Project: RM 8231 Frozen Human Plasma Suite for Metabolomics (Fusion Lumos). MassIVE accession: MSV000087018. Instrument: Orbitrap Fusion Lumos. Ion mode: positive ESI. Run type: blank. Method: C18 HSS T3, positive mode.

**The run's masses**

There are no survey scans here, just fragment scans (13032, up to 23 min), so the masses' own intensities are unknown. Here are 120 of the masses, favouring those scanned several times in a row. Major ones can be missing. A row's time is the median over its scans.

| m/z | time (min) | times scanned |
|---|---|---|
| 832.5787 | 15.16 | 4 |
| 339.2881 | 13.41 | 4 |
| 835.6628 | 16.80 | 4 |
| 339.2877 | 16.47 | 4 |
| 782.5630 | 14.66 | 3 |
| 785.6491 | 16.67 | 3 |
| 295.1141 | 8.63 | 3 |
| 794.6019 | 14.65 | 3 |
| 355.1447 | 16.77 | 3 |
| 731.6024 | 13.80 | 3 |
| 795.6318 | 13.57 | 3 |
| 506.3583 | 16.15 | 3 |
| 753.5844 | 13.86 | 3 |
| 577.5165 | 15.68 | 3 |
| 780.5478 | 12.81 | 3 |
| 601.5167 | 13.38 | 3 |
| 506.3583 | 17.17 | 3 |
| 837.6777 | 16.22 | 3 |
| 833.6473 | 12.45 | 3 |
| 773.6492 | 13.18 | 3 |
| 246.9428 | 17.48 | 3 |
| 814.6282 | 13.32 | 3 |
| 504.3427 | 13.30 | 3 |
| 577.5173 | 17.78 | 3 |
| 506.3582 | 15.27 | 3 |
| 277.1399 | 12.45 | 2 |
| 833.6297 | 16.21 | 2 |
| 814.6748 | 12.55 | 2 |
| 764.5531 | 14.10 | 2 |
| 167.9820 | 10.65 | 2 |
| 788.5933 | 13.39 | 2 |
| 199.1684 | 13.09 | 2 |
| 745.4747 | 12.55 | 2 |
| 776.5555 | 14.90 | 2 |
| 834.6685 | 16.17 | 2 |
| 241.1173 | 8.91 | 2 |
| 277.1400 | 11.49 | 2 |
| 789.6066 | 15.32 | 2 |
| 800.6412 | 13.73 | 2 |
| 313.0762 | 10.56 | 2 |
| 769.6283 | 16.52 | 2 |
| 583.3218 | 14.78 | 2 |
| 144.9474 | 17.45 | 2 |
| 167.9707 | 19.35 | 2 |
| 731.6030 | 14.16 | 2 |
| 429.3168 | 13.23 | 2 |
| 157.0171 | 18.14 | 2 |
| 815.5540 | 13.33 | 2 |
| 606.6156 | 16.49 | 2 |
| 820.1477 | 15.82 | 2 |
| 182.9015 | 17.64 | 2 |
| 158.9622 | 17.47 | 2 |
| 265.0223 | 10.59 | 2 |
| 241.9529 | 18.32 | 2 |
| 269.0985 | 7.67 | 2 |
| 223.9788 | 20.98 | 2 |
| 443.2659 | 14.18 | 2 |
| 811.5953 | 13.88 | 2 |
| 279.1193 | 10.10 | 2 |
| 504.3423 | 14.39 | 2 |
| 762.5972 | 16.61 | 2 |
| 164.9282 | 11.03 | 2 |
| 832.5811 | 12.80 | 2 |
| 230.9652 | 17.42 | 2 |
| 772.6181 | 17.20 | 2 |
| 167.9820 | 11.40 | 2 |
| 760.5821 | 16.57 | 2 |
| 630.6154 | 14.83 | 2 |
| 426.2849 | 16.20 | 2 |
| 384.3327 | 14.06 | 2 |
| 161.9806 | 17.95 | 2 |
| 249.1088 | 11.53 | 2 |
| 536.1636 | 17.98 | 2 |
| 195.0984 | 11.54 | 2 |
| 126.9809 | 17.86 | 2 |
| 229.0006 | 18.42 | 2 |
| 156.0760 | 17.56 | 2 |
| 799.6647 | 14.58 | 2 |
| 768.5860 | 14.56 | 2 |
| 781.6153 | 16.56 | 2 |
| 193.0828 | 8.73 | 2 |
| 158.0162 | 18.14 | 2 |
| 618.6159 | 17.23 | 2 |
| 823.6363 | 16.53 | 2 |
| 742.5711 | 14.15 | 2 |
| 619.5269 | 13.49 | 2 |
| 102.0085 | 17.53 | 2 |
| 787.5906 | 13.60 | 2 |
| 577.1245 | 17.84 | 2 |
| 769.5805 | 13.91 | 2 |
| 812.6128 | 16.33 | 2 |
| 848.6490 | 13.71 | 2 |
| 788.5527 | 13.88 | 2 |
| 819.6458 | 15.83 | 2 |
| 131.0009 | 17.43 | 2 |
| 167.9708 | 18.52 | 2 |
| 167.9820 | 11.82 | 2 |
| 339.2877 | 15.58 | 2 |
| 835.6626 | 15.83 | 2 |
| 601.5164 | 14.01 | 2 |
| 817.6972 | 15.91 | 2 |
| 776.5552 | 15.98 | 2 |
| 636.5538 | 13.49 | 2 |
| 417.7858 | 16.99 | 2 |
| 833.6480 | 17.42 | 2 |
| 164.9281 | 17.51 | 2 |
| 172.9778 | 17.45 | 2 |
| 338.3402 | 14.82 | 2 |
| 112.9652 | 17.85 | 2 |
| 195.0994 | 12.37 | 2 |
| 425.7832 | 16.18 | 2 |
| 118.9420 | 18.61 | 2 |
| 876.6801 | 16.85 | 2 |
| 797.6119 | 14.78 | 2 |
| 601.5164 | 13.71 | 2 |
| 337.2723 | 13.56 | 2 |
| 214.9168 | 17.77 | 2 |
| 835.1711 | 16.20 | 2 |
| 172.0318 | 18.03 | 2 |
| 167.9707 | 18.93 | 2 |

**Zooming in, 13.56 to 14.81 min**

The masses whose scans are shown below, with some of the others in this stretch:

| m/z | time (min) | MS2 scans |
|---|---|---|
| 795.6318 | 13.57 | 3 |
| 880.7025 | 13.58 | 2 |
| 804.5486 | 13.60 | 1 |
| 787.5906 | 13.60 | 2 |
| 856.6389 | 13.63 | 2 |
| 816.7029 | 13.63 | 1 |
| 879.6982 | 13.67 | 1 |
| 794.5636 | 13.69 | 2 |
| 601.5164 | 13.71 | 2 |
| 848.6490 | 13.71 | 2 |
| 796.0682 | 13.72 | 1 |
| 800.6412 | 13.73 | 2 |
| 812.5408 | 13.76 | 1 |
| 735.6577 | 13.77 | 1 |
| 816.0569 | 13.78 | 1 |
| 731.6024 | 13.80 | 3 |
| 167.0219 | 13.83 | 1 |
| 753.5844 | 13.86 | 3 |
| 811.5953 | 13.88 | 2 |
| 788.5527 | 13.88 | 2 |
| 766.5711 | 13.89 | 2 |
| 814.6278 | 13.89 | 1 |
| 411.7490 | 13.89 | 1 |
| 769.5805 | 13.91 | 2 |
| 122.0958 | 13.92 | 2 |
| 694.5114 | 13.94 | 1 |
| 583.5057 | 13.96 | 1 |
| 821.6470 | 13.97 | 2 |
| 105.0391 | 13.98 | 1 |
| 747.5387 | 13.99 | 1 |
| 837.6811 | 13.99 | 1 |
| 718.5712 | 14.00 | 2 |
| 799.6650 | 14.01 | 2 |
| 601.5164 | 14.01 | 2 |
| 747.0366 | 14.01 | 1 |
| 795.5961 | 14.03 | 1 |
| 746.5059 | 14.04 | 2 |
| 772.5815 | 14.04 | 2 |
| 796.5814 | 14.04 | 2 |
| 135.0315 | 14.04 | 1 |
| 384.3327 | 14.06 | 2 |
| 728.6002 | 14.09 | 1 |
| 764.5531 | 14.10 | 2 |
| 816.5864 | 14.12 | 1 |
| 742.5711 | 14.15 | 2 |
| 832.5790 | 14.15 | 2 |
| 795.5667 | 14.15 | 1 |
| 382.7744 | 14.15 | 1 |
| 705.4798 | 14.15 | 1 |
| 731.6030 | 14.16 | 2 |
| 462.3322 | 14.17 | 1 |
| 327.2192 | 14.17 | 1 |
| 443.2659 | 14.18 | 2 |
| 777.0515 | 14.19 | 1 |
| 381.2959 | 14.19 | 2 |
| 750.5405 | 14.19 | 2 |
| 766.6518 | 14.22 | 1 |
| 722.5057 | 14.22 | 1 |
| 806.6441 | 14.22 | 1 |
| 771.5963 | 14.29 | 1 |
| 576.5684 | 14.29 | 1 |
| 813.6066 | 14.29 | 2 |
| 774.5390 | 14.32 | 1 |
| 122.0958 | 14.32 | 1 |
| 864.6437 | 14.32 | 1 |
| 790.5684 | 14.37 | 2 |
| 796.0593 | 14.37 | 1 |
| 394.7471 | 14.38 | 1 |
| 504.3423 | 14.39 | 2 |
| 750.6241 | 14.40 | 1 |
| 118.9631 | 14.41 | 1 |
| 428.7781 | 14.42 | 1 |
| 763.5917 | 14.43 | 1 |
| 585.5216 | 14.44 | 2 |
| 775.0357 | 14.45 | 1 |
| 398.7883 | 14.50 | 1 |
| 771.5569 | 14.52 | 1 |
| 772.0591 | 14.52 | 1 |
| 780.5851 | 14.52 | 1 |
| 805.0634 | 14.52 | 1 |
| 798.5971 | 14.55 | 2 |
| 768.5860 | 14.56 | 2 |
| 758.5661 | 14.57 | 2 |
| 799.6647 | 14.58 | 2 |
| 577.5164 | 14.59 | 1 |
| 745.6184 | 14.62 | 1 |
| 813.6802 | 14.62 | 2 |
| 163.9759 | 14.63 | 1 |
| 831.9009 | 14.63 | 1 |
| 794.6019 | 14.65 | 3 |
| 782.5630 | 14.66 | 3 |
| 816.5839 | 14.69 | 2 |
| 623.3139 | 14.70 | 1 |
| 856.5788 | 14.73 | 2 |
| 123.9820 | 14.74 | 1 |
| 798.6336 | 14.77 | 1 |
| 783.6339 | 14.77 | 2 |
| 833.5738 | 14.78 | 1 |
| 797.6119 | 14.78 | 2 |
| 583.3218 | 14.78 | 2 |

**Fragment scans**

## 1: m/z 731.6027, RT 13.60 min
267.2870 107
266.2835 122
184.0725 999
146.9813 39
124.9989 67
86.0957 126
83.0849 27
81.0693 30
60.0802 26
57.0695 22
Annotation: Ion formula C41H84N2O6P+; adduct and structure open.
Fragment ions: 184.0725 C5H15NO4P+; 124.9989 C2H6O4P+; 86.0957 C5H12N+

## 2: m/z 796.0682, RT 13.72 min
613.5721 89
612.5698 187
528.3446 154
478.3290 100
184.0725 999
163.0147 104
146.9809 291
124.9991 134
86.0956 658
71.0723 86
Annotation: Fragments with one fitting formula: 86.0956 C5H12N+. No formula scored well. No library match.

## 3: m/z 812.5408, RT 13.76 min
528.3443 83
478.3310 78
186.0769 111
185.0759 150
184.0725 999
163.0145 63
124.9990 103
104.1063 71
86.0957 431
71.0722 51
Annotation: Ion formula C44H79NO10P+; adduct and structure open. Class: Glycerophospholipids.
Fragment ions: 184.0725 C5H15NO4P+; 163.0145 C5H8O4P+; 124.9990 C2H6O4P+; 104.1063 C5H14NO+; 86.0957 C5H12N+

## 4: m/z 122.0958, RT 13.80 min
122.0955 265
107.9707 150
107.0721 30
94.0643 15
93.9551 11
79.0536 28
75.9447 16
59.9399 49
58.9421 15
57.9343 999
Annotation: Tentative composition C8H12N+. Some main peaks are unassigned, so the spectrum may be mixed.

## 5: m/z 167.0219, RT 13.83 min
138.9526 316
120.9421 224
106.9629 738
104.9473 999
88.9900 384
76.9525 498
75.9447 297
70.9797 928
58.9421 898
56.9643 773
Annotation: Likely inorganic or metal-containing ion.

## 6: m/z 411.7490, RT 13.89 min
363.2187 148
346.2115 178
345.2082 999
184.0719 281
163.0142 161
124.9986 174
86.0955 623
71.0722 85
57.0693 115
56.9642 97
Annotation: Fragments with one fitting formula: 86.0955 C5H12N+, 57.0693 C4H9+. No formula scored well. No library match.

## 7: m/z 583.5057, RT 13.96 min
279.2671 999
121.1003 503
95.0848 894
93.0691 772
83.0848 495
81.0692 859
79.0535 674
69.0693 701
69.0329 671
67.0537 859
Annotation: Tentative composition C39H67O3+. Another ion of the same compound would help confirm this.
Fragment ions: 279.2671 C19H35O+; 121.1003 C9H13+; 95.0848 C7H11+; 93.0691 C7H9+; 83.0848 C6H11+; 81.0692 C6H9+; 79.0535 C6H7+; 69.0693 C5H9+; 69.0329 C4H5O+; 67.0537 C5H7+

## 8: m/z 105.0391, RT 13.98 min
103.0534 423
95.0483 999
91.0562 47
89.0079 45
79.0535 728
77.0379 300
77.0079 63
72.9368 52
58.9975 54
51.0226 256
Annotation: No formula scored well. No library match.

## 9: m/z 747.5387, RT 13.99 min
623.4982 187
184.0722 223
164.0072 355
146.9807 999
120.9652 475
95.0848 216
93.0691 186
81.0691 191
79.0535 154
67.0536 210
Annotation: Fragments with one fitting formula: 95.0848 C7H11+, 93.0691 C7H9+, 81.0691 C6H9+, 79.0535 C6H7+, 67.0536 C5H7+. No formula scored well. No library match.

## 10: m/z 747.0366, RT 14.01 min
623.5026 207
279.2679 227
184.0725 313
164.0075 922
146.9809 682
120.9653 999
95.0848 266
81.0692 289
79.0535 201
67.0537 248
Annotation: Fragments with one fitting formula: 95.0848 C7H11+, 81.0692 C6H9+, 79.0535 C6H7+, 67.0537 C5H7+. No formula scored well. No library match.

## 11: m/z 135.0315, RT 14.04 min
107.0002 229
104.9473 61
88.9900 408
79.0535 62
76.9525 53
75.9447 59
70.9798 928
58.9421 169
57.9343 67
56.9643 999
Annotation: Precursor loses C2H4 to 107.0002, C2H6O to 88.9900. No formula scored well. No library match.

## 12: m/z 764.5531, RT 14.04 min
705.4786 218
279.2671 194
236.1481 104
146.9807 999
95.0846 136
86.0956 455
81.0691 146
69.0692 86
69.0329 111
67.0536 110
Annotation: Ion formula C42H80NNaO7P+; adduct and structure open. Class: Glycerophospholipids.
Fragment ions: 705.4786 C39H71NaO7P+ (C3H9N lost); 279.2671 C19H35O+; 146.9807 C2H5NaO4P+; 95.0846 C7H11+; 86.0956 C5H12N+; 81.0691 C6H9+; 69.0692 C5H9+; 69.0329 C4H5O+; 67.0536 C5H7+

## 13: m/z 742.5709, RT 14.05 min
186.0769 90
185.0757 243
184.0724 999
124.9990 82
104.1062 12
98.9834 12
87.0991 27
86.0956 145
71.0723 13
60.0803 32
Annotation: Level 3: PC O-34:3 | C42H80NO7P | [M+H]+.
Fragment ions: 184.0724 C5H15NO4P+; 124.9990 C2H6O4P+; 86.0956 C5H12N+

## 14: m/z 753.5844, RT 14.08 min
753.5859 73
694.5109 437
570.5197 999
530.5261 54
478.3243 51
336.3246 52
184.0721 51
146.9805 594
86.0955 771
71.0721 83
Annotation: Lipid SM 36:1;O2 (C41H83N2O6P, [M+Na]+); chains and positions are not fixed.
Fragment ions: 753.5859 precursor; 694.5109 C38H74NNaO6P+ (C3H9N lost); 530.5261 C36H68NO+; 336.3246 C22H42NO+; 146.9805 C2H5NaO4P+; 86.0955 C5H12N+

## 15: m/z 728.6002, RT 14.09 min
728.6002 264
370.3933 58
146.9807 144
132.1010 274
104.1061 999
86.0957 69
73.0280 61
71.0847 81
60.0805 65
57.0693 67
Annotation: Tentative composition C42H82NO8+.
Fragment ions: 728.6002 precursor; 132.1010 C6H14NO2+; 104.1061 C5H14NO+; 86.0957 C5H12N+; 73.0280 C3H5O2+; 71.0847 C5H11+; 60.0805 C3H10N+; 57.0693 C4H9+

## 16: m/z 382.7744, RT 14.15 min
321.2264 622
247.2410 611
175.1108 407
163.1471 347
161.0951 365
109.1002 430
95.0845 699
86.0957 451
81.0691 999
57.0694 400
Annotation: Fragments with one fitting formula: 163.1471 C12H19+, 109.1002 C8H13+, 95.0845 C7H11+, 86.0957 C5H12N+, 81.0691 C6H9+, 57.0694 C4H9+. No formula scored well. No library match.

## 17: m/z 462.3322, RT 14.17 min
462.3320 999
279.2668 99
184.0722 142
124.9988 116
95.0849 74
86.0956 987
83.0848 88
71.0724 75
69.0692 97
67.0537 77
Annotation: Fragments with one fitting formula: 95.0849 C7H11+, 86.0956 C5H12N+, 83.0848 C6H11+, 69.0692 C5H9+, 67.0537 C5H7+. Candidate ion formulas, none certain: C24H49NO5P+ 0.30. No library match.

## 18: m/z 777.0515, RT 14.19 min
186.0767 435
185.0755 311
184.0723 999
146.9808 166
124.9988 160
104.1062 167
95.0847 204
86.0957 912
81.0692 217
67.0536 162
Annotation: Fragments with one fitting formula: 104.1062 C5H14NO+, 95.0847 C7H11+, 86.0957 C5H12N+, 81.0692 C6H9+, 67.0536 C5H7+. No formula scored well. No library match.

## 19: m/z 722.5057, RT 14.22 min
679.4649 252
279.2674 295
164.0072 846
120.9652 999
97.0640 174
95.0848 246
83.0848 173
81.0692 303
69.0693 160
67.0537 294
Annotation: Ion formula C39H74NNaO7P+; adduct and structure open. Class: Glycerophospholipids.
Fragment ions: 164.0072 C2H8NNaO4P+; 97.0640 C6H9O+; 95.0848 C7H11+; 83.0848 C6H11+; 81.0692 C6H9+; 69.0693 C5H9+; 67.0537 C5H7+

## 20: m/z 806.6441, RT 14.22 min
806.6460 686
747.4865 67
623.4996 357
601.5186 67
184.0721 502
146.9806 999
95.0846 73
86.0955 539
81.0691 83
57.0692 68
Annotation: Fragments with one fitting formula: 95.0846 C7H11+, 86.0955 C5H12N+, 81.0691 C6H9+, 57.0692 C4H9+. No formula scored well. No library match.

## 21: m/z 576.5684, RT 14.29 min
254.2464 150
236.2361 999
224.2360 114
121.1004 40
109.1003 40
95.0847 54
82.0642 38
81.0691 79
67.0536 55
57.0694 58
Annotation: Ion C38H74NO2+, likely [M+H-H2O]+ of C38H75NO3; structure open.
Fragment ions: 254.2464 C16H32NO+; 236.2361 C16H30N+; 224.2360 C15H30N+; 109.1003 C8H13+; 95.0847 C7H11+; 81.0691 C6H9+; 67.0536 C5H7+; 57.0694 C4H9+

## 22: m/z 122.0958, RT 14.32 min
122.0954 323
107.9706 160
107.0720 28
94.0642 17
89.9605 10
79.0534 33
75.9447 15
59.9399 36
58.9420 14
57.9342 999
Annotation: Tentative composition C8H12N+. Some main peaks are unassigned, so the spectrum may be mixed.

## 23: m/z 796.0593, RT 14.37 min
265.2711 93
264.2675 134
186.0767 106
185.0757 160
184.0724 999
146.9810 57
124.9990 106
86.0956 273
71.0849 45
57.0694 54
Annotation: Fragments with one fitting formula: 86.0956 C5H12N+, 57.0694 C4H9+. No formula scored well. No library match.

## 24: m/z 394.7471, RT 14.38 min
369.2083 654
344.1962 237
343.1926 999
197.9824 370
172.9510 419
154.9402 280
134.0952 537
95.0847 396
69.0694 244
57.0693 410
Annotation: Fragments with one fitting formula: 134.0952 C9H12N+, 95.0847 C7H11+, 69.0694 C5H9+, 57.0693 C4H9+. No formula scored well. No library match.

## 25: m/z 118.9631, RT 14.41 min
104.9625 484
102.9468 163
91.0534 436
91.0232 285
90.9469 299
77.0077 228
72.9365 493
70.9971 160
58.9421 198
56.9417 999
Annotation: Likely inorganic or metal-containing ion.

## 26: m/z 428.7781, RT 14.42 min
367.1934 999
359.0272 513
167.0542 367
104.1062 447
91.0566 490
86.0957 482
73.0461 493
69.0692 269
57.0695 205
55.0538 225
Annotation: Fragments with one fitting formula: 104.1062 C5H14NO+, 86.0957 C5H12N+, 69.0692 C5H9+, 57.0695 C4H9+, 55.0538 C4H7+. No formula scored well. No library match.

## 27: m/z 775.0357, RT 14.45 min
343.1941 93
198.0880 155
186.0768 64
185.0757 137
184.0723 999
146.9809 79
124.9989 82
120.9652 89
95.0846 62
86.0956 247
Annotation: Fragments with one fitting formula: 95.0846 C7H11+, 86.0956 C5H12N+. No formula scored well. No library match.

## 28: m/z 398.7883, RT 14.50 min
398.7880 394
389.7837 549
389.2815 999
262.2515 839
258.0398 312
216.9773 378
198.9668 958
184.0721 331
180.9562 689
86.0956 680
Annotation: Fragments with one fitting formula: 86.0956 C5H12N+. No formula scored well. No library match.

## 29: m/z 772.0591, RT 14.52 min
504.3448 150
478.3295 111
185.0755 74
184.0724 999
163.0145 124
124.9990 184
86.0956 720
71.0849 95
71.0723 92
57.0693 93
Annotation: Fragments with one fitting formula: 86.0956 C5H12N+, 71.0849 C5H11+, 57.0693 C4H9+. No formula scored well. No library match.

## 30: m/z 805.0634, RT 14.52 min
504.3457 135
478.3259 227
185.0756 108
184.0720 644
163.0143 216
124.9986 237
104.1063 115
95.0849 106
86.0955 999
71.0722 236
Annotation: Fragments with one fitting formula: 104.1063 C5H14NO+, 95.0849 C7H11+, 86.0955 C5H12N+. No formula scored well. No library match.

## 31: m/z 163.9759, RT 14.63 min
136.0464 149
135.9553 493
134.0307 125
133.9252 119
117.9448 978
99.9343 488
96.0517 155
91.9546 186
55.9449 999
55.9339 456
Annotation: Likely inorganic or metal-containing ion.

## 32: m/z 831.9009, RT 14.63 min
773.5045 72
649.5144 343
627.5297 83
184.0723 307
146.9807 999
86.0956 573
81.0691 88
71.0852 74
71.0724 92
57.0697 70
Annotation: Fragments with one fitting formula: 86.0956 C5H12N+, 81.0691 C6H9+, 71.0852 C5H11+, 57.0697 C4H9+. No formula scored well. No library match.

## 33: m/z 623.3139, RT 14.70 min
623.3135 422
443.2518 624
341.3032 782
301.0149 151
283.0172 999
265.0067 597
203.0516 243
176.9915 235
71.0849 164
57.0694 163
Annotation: Likely the lipid LPI 18:0 (C27H53O12P, [M+Na]+).
Fragment ions: 623.3135 precursor; 341.3032 C21H41O3+; 283.0172 C6H13NaO9P+; 265.0067 C6H11NaO8P+; 203.0516 C6H12NaO6+; 176.9915 C3H7NaO5P+; 71.0849 C5H11+; 57.0694 C4H9+

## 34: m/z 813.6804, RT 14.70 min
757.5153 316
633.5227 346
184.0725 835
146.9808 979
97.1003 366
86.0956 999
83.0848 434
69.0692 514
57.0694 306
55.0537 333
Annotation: Ion C47H94N2O6P+, likely [M+H-H2O]+ of C47H95N2O7P; structure open.
Fragment ions: 184.0725 C5H15NO4P+; 97.1003 C7H13+; 86.0956 C5H12N+; 83.0848 C6H11+; 69.0692 C5H9+; 57.0694 C4H9+; 55.0537 C4H7+

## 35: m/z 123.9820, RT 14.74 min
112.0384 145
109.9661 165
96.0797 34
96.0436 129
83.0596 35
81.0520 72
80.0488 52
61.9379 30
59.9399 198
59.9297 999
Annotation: No formula scored well. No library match.

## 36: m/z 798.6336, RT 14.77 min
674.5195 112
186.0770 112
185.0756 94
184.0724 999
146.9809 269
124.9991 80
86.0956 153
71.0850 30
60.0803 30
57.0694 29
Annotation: Lipid PC O-38:3 (C46H88NO7P, [M+H]+); chains and positions are not fixed. A better scan would help confirm this.
Fragment ions: 184.0724 C5H15NO4P+; 124.9991 C2H6O4P+; 86.0956 C5H12N+

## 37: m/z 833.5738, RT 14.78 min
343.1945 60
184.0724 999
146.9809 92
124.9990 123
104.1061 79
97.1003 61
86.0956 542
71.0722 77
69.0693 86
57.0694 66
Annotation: Fragments with one fitting formula: 104.1061 C5H14NO+, 97.1003 C7H13+, 86.0956 C5H12N+, 69.0693 C5H9+, 57.0694 C4H9+. No formula scored well. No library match.

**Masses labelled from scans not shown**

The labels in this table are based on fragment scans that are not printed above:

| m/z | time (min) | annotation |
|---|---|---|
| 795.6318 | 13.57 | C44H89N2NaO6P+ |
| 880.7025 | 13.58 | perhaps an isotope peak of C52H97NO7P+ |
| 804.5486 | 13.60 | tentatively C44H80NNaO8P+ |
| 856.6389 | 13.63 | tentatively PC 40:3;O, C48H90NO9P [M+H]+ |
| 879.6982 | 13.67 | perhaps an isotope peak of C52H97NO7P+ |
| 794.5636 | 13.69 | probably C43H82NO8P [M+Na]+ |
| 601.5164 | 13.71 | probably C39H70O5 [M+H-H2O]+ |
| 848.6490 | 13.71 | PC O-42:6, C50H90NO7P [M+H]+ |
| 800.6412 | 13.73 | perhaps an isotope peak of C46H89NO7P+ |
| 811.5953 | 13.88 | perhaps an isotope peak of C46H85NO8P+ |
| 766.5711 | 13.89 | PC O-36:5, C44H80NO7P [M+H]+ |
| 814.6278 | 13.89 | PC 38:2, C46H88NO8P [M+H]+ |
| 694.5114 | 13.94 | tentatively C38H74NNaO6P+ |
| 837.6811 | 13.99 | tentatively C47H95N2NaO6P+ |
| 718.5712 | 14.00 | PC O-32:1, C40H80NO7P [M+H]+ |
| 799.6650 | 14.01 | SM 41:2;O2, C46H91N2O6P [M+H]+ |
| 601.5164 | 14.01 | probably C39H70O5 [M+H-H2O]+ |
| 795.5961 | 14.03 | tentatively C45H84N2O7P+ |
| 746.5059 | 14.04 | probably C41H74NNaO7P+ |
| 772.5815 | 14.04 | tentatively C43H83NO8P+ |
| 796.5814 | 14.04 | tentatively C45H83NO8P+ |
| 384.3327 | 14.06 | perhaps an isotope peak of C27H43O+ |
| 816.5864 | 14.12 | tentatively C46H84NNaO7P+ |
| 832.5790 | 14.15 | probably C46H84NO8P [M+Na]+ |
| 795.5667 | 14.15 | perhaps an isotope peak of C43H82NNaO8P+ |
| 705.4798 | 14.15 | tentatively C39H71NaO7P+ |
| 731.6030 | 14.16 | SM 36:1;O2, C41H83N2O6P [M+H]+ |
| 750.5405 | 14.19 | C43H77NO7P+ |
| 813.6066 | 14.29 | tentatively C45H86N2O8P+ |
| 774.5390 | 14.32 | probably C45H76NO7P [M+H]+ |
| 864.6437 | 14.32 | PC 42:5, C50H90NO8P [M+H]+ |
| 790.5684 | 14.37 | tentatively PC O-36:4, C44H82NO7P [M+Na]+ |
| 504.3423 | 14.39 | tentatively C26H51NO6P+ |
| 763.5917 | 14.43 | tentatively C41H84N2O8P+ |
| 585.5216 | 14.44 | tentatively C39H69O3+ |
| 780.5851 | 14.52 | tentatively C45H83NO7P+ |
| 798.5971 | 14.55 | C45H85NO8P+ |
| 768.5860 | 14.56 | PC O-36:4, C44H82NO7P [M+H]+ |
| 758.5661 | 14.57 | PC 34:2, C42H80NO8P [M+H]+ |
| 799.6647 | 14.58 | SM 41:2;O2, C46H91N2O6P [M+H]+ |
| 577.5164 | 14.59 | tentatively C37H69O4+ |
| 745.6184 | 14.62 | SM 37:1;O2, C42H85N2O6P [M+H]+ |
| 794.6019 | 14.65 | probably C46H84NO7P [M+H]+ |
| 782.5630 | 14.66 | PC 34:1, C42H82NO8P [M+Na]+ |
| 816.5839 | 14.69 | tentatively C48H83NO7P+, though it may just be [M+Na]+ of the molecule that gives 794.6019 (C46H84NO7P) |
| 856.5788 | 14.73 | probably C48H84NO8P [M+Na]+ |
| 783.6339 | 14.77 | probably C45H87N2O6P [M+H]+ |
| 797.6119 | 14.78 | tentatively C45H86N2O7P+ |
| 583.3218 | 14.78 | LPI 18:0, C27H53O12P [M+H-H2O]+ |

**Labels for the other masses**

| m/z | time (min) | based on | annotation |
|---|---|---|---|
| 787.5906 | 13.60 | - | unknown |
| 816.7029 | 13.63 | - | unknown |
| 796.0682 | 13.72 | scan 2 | unknown |
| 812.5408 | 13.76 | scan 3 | C44H79NO10P+ |
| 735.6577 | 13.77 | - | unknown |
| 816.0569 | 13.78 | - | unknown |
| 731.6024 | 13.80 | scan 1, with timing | probably [M+H]+ of the molecule that gives 753.5844 (SM 36:1;O2) |
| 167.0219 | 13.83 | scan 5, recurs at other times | probably an inorganic or metal-containing ion (perhaps background, or a peak's tail) |
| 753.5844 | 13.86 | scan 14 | SM 36:1;O2, C41H83N2O6P [M+Na]+ |
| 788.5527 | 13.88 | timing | probably [M+Na]+ of the molecule that gives 766.5711 (PC O-36:5) |
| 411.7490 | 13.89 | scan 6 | unknown |
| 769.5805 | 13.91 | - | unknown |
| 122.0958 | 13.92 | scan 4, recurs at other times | tentatively C8H12N+ (the spectrum may be mixed) (perhaps background, or a peak's tail) |
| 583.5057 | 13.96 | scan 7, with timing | probably [M+H-2H2O]+ of the molecule that gives 601.5164 (C39H70O5) |
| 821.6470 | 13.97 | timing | probably [M+Na]+ of the molecule that gives 799.6650 (SM 41:2;O2) |
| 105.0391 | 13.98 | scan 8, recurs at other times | unknown (perhaps background, or a peak's tail) |
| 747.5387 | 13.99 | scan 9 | unknown |
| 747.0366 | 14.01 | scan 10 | unknown |
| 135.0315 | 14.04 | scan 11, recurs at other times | unknown (perhaps background, or a peak's tail) |
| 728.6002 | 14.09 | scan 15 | tentatively C42H82NO8+ |
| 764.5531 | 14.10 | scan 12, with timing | probably [M+Na]+ of the molecule that gives 742.5711 (PC O-34:3) |
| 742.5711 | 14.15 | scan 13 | PC O-34:3, C42H80NO7P [M+H]+ |
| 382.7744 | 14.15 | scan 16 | unknown |
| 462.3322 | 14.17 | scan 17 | unknown |
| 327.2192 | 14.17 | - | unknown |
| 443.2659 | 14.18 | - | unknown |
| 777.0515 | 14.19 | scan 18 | unknown |
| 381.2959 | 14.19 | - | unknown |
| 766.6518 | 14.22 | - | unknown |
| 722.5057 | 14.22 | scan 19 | C39H74NNaO7P+ |
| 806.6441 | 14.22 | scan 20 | unknown |
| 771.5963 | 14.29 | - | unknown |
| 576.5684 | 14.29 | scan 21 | probably C38H75NO3 [M+H-H2O]+ |
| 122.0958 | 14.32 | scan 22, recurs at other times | tentatively C8H12N+ (the spectrum may be mixed) (perhaps background, or a peak's tail) |
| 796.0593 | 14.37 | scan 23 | unknown |
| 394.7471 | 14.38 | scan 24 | unknown |
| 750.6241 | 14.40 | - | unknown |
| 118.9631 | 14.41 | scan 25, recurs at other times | probably an inorganic or metal-containing ion (perhaps background, or a peak's tail) |
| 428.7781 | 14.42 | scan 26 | unknown |
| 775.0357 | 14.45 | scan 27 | unknown |
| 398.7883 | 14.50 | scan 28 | unknown |
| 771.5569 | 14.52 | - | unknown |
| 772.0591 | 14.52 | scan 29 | unknown |
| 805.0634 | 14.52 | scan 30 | unknown |
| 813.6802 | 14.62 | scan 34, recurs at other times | probably C47H95N2O7P [M+H-H2O]+ (perhaps background, or a peak's tail) |
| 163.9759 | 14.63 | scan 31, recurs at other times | probably an inorganic or metal-containing ion (perhaps background, or a peak's tail) |
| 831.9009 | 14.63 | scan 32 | unknown |
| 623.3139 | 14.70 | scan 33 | likely LPI 18:0, C27H53O12P [M+Na]+ |
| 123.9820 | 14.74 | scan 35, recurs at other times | unknown (perhaps background, or a peak's tail) |
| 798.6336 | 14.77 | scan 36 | likely PC O-38:3, C46H88NO7P [M+H]+ |
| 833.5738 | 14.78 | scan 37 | unknown |

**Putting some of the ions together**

- At 13.86 min, 2 masses probably come from one molecule, SM 36:1;O2 (C41H83N2O6P): 753.5844 [M+Na]+ and 731.6024 [M+H]+.
- At 13.89 min, 2 masses probably come from one molecule, PC O-36:5 (C44H80NO7P): 766.5711 [M+H]+ and 788.5527 [M+Na]+.
- At 14.01 min, 2 masses probably come from one molecule, SM 41:2;O2 (C46H91N2O6P): 799.6650 [M+H]+ and 821.6470 [M+Na]+.
- At 14.01 min, 2 masses probably come from one molecule, C39H70O5: 601.5164 [M+H-H2O]+ and 583.5057 [M+H-2H2O]+.
- At 14.15 min, 2 masses probably come from one molecule, PC O-34:3 (C42H80NO7P): 742.5711 [M+H]+ and 764.5531 [M+Na]+.